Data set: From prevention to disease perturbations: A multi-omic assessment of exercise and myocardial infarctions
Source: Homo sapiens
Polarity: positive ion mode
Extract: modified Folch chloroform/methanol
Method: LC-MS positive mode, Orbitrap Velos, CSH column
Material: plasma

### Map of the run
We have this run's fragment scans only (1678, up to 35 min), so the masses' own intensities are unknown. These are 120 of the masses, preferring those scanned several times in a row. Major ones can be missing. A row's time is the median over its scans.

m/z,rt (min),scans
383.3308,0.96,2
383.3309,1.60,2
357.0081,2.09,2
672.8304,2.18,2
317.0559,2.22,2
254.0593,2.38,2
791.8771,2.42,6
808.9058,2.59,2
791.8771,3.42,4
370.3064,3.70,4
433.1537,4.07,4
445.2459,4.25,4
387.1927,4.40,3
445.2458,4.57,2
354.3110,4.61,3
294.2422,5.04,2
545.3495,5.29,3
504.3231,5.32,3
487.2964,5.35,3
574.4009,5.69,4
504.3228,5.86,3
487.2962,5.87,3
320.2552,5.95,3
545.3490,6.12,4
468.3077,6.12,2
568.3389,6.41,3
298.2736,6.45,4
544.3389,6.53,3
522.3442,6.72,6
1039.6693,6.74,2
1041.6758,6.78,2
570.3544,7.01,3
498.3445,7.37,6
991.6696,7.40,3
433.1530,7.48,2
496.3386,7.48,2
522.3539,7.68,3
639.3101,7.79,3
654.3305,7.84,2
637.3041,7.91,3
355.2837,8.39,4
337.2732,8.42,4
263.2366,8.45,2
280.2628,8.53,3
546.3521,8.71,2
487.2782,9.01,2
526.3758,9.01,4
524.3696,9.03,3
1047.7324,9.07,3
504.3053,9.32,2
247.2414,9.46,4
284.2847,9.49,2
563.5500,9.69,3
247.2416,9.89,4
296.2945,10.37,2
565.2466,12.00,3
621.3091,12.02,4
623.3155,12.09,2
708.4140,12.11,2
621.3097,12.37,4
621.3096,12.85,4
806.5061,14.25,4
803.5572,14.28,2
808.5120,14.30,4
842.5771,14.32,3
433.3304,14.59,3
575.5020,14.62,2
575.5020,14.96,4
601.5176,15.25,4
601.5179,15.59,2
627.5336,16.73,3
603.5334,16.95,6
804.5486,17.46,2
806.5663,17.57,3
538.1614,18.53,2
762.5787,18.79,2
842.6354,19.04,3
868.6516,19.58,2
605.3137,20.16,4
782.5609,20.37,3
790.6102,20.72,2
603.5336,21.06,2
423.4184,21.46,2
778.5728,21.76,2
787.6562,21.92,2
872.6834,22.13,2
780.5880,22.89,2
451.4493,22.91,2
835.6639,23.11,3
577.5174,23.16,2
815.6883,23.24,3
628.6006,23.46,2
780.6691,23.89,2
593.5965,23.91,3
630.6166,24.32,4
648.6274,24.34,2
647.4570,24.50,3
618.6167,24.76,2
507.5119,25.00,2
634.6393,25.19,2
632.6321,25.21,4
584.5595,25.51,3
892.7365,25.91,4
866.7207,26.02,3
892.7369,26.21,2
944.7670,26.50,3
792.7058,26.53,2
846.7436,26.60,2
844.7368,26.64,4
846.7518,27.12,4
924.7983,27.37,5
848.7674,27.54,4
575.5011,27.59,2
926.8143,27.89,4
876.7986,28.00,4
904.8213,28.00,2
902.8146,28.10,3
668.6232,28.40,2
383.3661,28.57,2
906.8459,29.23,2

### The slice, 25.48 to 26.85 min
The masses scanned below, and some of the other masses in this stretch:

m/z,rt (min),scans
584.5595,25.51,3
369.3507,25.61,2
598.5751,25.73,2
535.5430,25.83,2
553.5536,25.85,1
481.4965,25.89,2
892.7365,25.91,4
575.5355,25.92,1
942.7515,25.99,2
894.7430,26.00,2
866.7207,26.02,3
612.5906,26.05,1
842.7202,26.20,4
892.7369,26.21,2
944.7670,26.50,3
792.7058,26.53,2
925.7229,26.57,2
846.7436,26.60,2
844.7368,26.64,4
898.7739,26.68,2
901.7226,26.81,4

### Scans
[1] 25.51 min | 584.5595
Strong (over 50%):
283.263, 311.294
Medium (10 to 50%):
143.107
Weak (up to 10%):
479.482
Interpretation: The ion is C36H74NO4+. Estimated probability 0.94. Class: Fatty Acyls.
Peak assignments:
479.482 C32H63O2+ (C4H11NO2 lost)
311.294 C20H39O2+
283.263 C18H35O2+
143.107 C8H15O2+

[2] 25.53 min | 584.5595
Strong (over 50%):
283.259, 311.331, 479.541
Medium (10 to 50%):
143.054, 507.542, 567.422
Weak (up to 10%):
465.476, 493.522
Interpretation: Tentative composition C36H74NO4+. Estimated probability 0.76.
Peak assignments:
311.331 C21H43O+

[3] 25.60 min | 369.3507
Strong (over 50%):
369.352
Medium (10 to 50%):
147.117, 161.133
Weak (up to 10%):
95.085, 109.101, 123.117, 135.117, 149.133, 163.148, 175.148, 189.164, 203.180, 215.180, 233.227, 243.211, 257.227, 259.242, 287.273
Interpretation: The ion is C27H45+. Estimated probability 1.00. Class: Steroids and steroid derivatives.
Peak assignments:
369.352 C27H45+ precursor
287.273 C21H35+ (C6H10 lost)
259.242 C19H31+ (C8H14 lost)
257.227 C19H29+ (C8H16 lost)
243.211 C18H27+ (C9H18 lost)
233.227 C17H29+ (C10H16 lost)
215.180 C16H23+ (C11H22 lost)
203.180 C15H23+ (C12H22 lost)
189.164 C14H21+ (C13H24 lost)
175.148 C13H19+ (C14H26 lost)
163.148 C12H19+
161.133 C12H17+
149.133 C11H17+
147.117 C11H15+
135.117 C10H15+
123.117 C9H15+
109.101 C8H13+
95.085 C7H11+

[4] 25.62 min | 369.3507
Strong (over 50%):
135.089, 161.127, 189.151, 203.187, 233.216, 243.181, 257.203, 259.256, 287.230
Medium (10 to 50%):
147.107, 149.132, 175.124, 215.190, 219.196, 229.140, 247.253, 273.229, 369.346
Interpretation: Tentative composition C27H45+. A better scan would help confirm this. Some main peaks are unassigned, so the spectrum may be mixed.

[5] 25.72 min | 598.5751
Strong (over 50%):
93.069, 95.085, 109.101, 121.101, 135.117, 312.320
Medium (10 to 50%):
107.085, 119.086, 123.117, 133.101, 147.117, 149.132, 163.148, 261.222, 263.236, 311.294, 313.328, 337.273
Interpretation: Tentative composition C37H76NO4+.
Peak assignments:
311.294 C20H39O2+
263.236 C18H31O+
261.222 C18H29O+
163.148 C12H19+
149.132 C11H17+
147.117 C11H15+
135.117 C10H15+
133.101 C10H13+
123.117 C9H15+
121.101 C9H13+
119.086 C9H11+
109.101 C8H13+
107.085 C8H11+
95.085 C7H11+
93.069 C7H9+

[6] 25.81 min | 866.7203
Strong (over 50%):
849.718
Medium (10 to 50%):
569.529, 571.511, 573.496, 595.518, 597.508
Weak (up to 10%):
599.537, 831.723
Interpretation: The ion is C55H96NO6+. A better scan would help confirm this. Estimated probability 0.98.
Peak assignments:
849.718 C55H95NO5+•
599.537 C40H71O3+
597.508 C36H69O6+
571.511 C41H65N+•
569.529 C39H69O2+

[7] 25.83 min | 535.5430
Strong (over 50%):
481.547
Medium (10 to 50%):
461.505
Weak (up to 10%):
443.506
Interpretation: Tentative composition C36H71O2+. A better scan would help confirm this. Some main peaks are unassigned, so the spectrum may be mixed.

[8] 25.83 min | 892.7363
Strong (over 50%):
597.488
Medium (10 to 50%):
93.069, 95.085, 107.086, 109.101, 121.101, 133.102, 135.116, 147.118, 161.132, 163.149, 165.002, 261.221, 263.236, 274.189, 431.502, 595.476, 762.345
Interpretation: Lipid: TG 54:8 (C57H94O6, [M+NH4]+).
Peak assignments:
597.488 C39H65O4+
263.236 C18H31O+
261.221 C18H29O+
163.149 C12H19+
161.132 C12H17+
135.116 C10H15+
121.101 C9H13+
109.101 C8H13+
107.086 C8H11+
95.085 C7H11+
93.069 C7H9+

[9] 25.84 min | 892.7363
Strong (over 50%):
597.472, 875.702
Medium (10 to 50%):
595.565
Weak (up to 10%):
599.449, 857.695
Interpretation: The ion is C57H98NO6+.

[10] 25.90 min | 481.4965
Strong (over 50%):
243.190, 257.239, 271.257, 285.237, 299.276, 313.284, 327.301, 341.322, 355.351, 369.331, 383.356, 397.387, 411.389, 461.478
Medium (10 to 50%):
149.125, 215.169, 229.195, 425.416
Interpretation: Tentative composition C32H65O2+. A better scan would help confirm this. Some main peaks are unassigned, so the spectrum may be mixed.

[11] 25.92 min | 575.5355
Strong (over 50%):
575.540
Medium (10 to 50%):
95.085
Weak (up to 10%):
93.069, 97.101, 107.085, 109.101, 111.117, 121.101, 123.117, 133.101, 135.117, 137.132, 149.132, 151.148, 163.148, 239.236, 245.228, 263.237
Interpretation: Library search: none. Formula candidates: C33H71N2O5+, score 0.40. Low-mass fragments fit 163.148 C12H19+, 151.148 C11H19+, 149.132 C11H17+, 137.132 C10H17+, 135.117 C10H15+, 133.101 C10H13+, 123.117 C9H15+, 121.101 C9H13+, 111.117 C8H15+, 109.101 C8H13+, 107.085 C8H11+, 97.101 C7H13+, 95.085 C7H11+, 93.069 C7H9+.

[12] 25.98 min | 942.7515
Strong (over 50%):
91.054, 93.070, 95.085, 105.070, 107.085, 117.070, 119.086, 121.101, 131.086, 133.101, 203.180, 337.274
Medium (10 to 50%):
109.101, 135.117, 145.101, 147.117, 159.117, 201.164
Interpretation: Ion C61H100NO6+, likely [M+NH4]+ of C61H96O6; structure open. Estimated probability 0.99. Class: Glycerolipids.
Peak assignments:
337.274 C21H37O3+
203.180 C15H23+
201.164 C15H21+
159.117 C12H15+
147.117 C11H15+
145.101 C11H13+
135.117 C10H15+
133.101 C10H13+
131.086 C10H11+
121.101 C9H13+
119.086 C9H11+
117.070 C9H9+
109.101 C8H13+
107.085 C8H11+
105.070 C8H9+
95.085 C7H11+
93.070 C7H9+
91.054 C7H7+

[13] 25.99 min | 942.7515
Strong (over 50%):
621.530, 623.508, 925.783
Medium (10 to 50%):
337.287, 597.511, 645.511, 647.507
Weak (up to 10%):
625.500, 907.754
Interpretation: Tentative composition C61H100NO6+. Estimated probability 0.80.
Peak assignments:
625.500 C44H65O2+
623.508 C44H65NO+•
621.530 C38H71NO5+•
597.511 C36H69O6+

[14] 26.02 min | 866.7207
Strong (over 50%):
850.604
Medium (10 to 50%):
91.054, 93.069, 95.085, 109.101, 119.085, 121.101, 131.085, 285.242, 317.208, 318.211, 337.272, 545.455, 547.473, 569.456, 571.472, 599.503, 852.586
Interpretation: triacylglycerol; TG 52:7; C55H92O6; [M+NH4]+.
Peak assignments:
599.503 C39H67O4+
571.472 C37H63O4+
569.456 C37H61O4+
547.473 C35H63O4+
545.455 C35H61O4+
337.272 C21H37O3+
285.242 C17H33O3+
131.085 C10H11+
121.101 C9H13+
119.085 C9H11+
109.101 C8H13+
95.085 C7H11+
93.069 C7H9+
91.054 C7H7+

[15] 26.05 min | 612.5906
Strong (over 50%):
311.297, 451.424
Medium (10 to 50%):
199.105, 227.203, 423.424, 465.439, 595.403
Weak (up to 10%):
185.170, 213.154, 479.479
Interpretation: Ion C38H78NO4+, likely [M+NH4]+ of C38H74O4; structure open. Some main peaks are unassigned, so the spectrum may be mixed.

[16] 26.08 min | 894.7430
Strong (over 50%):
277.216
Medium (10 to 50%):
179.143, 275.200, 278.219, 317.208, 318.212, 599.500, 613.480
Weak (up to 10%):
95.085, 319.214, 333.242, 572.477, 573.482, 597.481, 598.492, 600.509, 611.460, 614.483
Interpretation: Tentative composition C57H98NO6+.

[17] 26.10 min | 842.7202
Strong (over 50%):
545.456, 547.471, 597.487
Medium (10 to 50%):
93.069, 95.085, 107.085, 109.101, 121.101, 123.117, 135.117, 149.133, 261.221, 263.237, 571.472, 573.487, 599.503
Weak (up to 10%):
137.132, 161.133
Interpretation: triacylglycerol; TG 50:5; C53H92O6; [M+NH4]+.
Peak assignments:
599.503 C39H67O4+
597.487 C39H65O4+
573.487 C37H65O4+
571.472 C37H63O4+
547.471 C35H63O4+
545.456 C35H61O4+
263.237 C18H31O+
261.221 C18H29O+
161.133 C12H17+
149.133 C11H17+
137.132 C10H17+
135.117 C10H15+
123.117 C9H15+
121.101 C9H13+
109.101 C8H13+
107.085 C8H11+
95.085 C7H11+
93.069 C7H9+

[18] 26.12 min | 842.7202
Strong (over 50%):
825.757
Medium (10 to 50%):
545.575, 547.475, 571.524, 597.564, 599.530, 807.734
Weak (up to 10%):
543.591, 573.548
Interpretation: Tentative composition C53H96NO6+. Some main peaks are unassigned, so the spectrum may be mixed.

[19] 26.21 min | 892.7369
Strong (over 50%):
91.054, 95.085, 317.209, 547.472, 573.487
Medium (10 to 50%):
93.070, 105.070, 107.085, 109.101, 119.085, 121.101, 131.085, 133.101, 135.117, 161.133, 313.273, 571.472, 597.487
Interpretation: triacylglycerol; TG 54:8; C57H94O6; [M+NH4]+.
Peak assignments:
597.487 C39H65O4+
573.487 C37H65O4+
571.472 C37H63O4+
547.472 C35H63O4+
313.273 C19H37O3+
161.133 C12H17+
135.117 C10H15+
133.101 C10H13+
131.085 C10H11+
121.101 C9H13+
119.085 C9H11+
109.101 C8H13+
107.085 C8H11+
105.070 C8H9+
95.085 C7H11+
93.070 C7H9+
91.054 C7H7+

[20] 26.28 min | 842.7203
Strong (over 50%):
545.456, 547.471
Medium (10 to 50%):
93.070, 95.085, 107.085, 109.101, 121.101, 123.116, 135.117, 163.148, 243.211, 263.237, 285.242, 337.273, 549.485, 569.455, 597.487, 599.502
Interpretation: triacylglycerol; TG 50:5; C53H92O6; [M+NH4]+.
Peak assignments:
599.502 C39H67O4+
597.487 C39H65O4+
569.455 C37H61O4+
549.485 C35H65O4+
547.471 C35H63O4+
545.456 C35H61O4+
337.273 C21H37O3+
285.242 C17H33O3+
263.237 C18H31O+
243.211 C18H27+
163.148 C12H19+
135.117 C10H15+
123.116 C9H15+
121.101 C9H13+
109.101 C8H13+
107.085 C8H11+
95.085 C7H11+
93.070 C7H9+

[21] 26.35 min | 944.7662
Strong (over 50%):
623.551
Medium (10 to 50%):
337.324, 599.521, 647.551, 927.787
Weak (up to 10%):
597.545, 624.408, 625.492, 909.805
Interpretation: Tentative composition C61H102NO6+. Estimated probability 0.84.
Peak assignments:
647.551 C40H73NO5+•
599.521 C43H67O+
597.545 C37H73O5+

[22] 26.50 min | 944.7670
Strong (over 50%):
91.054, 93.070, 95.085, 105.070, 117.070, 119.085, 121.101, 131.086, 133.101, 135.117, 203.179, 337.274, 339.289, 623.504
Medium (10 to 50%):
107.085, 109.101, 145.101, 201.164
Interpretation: Ion C61H102NO6+, likely [M+NH4]+ of C61H98O6; structure open. Estimated probability 0.99.
Peak assignments:
623.504 C41H67O4+
339.289 C21H39O3+
337.274 C21H37O3+
203.179 C15H23+
201.164 C15H21+
145.101 C11H13+
135.117 C10H15+
133.101 C10H13+
131.086 C10H11+
121.101 C9H13+
119.085 C9H11+
117.070 C9H9+
109.101 C8H13+
107.085 C8H11+
105.070 C8H9+
95.085 C7H11+
93.070 C7H9+
91.054 C7H7+

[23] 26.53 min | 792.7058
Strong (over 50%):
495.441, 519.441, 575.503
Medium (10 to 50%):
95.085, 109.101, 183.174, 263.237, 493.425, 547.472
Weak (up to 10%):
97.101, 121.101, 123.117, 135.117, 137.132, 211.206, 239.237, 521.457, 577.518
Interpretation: [M+NH4]+ of TG 46:2, C49H90O6 (rule-based lipid annotation).
Peak assignments:
577.518 C37H69O4+
575.503 C37H67O4+
547.472 C35H63O4+
521.457 C33H61O4+
519.441 C33H59O4+
495.441 C31H59O4+
493.425 C31H57O4+
263.237 C18H31O+
239.237 C16H31O+
211.206 C14H27O+
183.174 C12H23O+
137.132 C10H17+
135.117 C10H15+
123.117 C9H15+
121.101 C9H13+
109.101 C8H13+
97.101 C7H13+
95.085 C7H11+

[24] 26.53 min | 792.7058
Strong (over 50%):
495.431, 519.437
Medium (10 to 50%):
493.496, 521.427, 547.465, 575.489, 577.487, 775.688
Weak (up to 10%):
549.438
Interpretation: The ion is C49H94NO6+. A better scan would help confirm this.

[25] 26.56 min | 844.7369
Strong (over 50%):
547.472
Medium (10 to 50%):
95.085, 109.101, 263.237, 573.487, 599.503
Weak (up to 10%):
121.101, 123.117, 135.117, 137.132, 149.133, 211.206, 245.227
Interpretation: Lipid: TG 50:4 (C53H94O6, [M+NH4]+).
Peak assignments:
599.503 C39H67O4+
573.487 C37H65O4+
547.472 C35H63O4+
263.237 C18H31O+
245.227 C18H29+
211.206 C14H27O+
149.133 C11H17+
137.132 C10H17+
135.117 C10H15+
123.117 C9H15+
121.101 C9H13+
109.101 C8H13+
95.085 C7H11+

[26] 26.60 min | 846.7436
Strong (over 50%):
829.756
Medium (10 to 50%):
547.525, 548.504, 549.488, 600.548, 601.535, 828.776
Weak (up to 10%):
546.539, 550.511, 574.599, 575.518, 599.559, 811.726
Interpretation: The ion is C53H98NO6+. The selected precursor is its M+2 isotope peak.

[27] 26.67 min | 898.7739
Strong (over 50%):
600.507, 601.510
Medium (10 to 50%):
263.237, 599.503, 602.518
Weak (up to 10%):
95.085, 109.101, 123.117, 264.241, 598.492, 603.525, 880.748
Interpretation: The ion is C57H102NO6+. The selected precursor is its M+2 isotope peak.

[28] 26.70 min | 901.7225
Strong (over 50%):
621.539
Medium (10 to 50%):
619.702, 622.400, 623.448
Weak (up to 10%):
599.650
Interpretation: Tentative composition C57H98NaO6+.
Peak assignments:
599.650 C43H83+

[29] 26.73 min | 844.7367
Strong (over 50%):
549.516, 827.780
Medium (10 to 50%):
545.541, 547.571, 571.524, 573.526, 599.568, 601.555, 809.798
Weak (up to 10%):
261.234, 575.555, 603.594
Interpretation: Tentative composition C53H98NO6+.

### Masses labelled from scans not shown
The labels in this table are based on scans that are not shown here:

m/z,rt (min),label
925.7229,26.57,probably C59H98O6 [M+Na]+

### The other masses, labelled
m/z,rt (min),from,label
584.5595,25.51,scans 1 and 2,C36H74NO4+
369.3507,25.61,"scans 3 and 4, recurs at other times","C27H45+ (perhaps background, or a peak's tail)"
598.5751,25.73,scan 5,tentatively C37H76NO4+
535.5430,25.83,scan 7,tentatively C36H71O2+ (the spectrum may be mixed)
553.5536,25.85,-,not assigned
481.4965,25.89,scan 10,tentatively C32H65O2+ (the spectrum may be mixed)
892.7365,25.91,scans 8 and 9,"TG 54:8, C57H94O6 [M+NH4]+"
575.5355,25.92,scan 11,not assigned
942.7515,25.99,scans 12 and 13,probably C61H96O6 [M+NH4]+
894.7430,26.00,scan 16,perhaps an isotope peak of C57H98NO6+
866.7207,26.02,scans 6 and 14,"TG 52:7, C55H92O6 [M+NH4]+"
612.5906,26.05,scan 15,probably C38H74O4 [M+NH4]+ (the spectrum may be mixed)
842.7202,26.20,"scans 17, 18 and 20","TG 50:5, C53H92O6 [M+NH4]+"
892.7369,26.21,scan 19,"TG 54:8, C57H94O6 [M+NH4]+"
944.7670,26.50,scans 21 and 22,probably C61H98O6 [M+NH4]+
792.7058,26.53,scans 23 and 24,"TG 46:2, C49H90O6 [M+NH4]+"
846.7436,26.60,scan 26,perhaps an isotope peak of C53H98NO6+
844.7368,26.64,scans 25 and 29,"TG 50:4, C53H94O6 [M+NH4]+"
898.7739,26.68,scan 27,perhaps an isotope peak of C57H102NO6+
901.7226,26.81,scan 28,tentatively C57H98NaO6+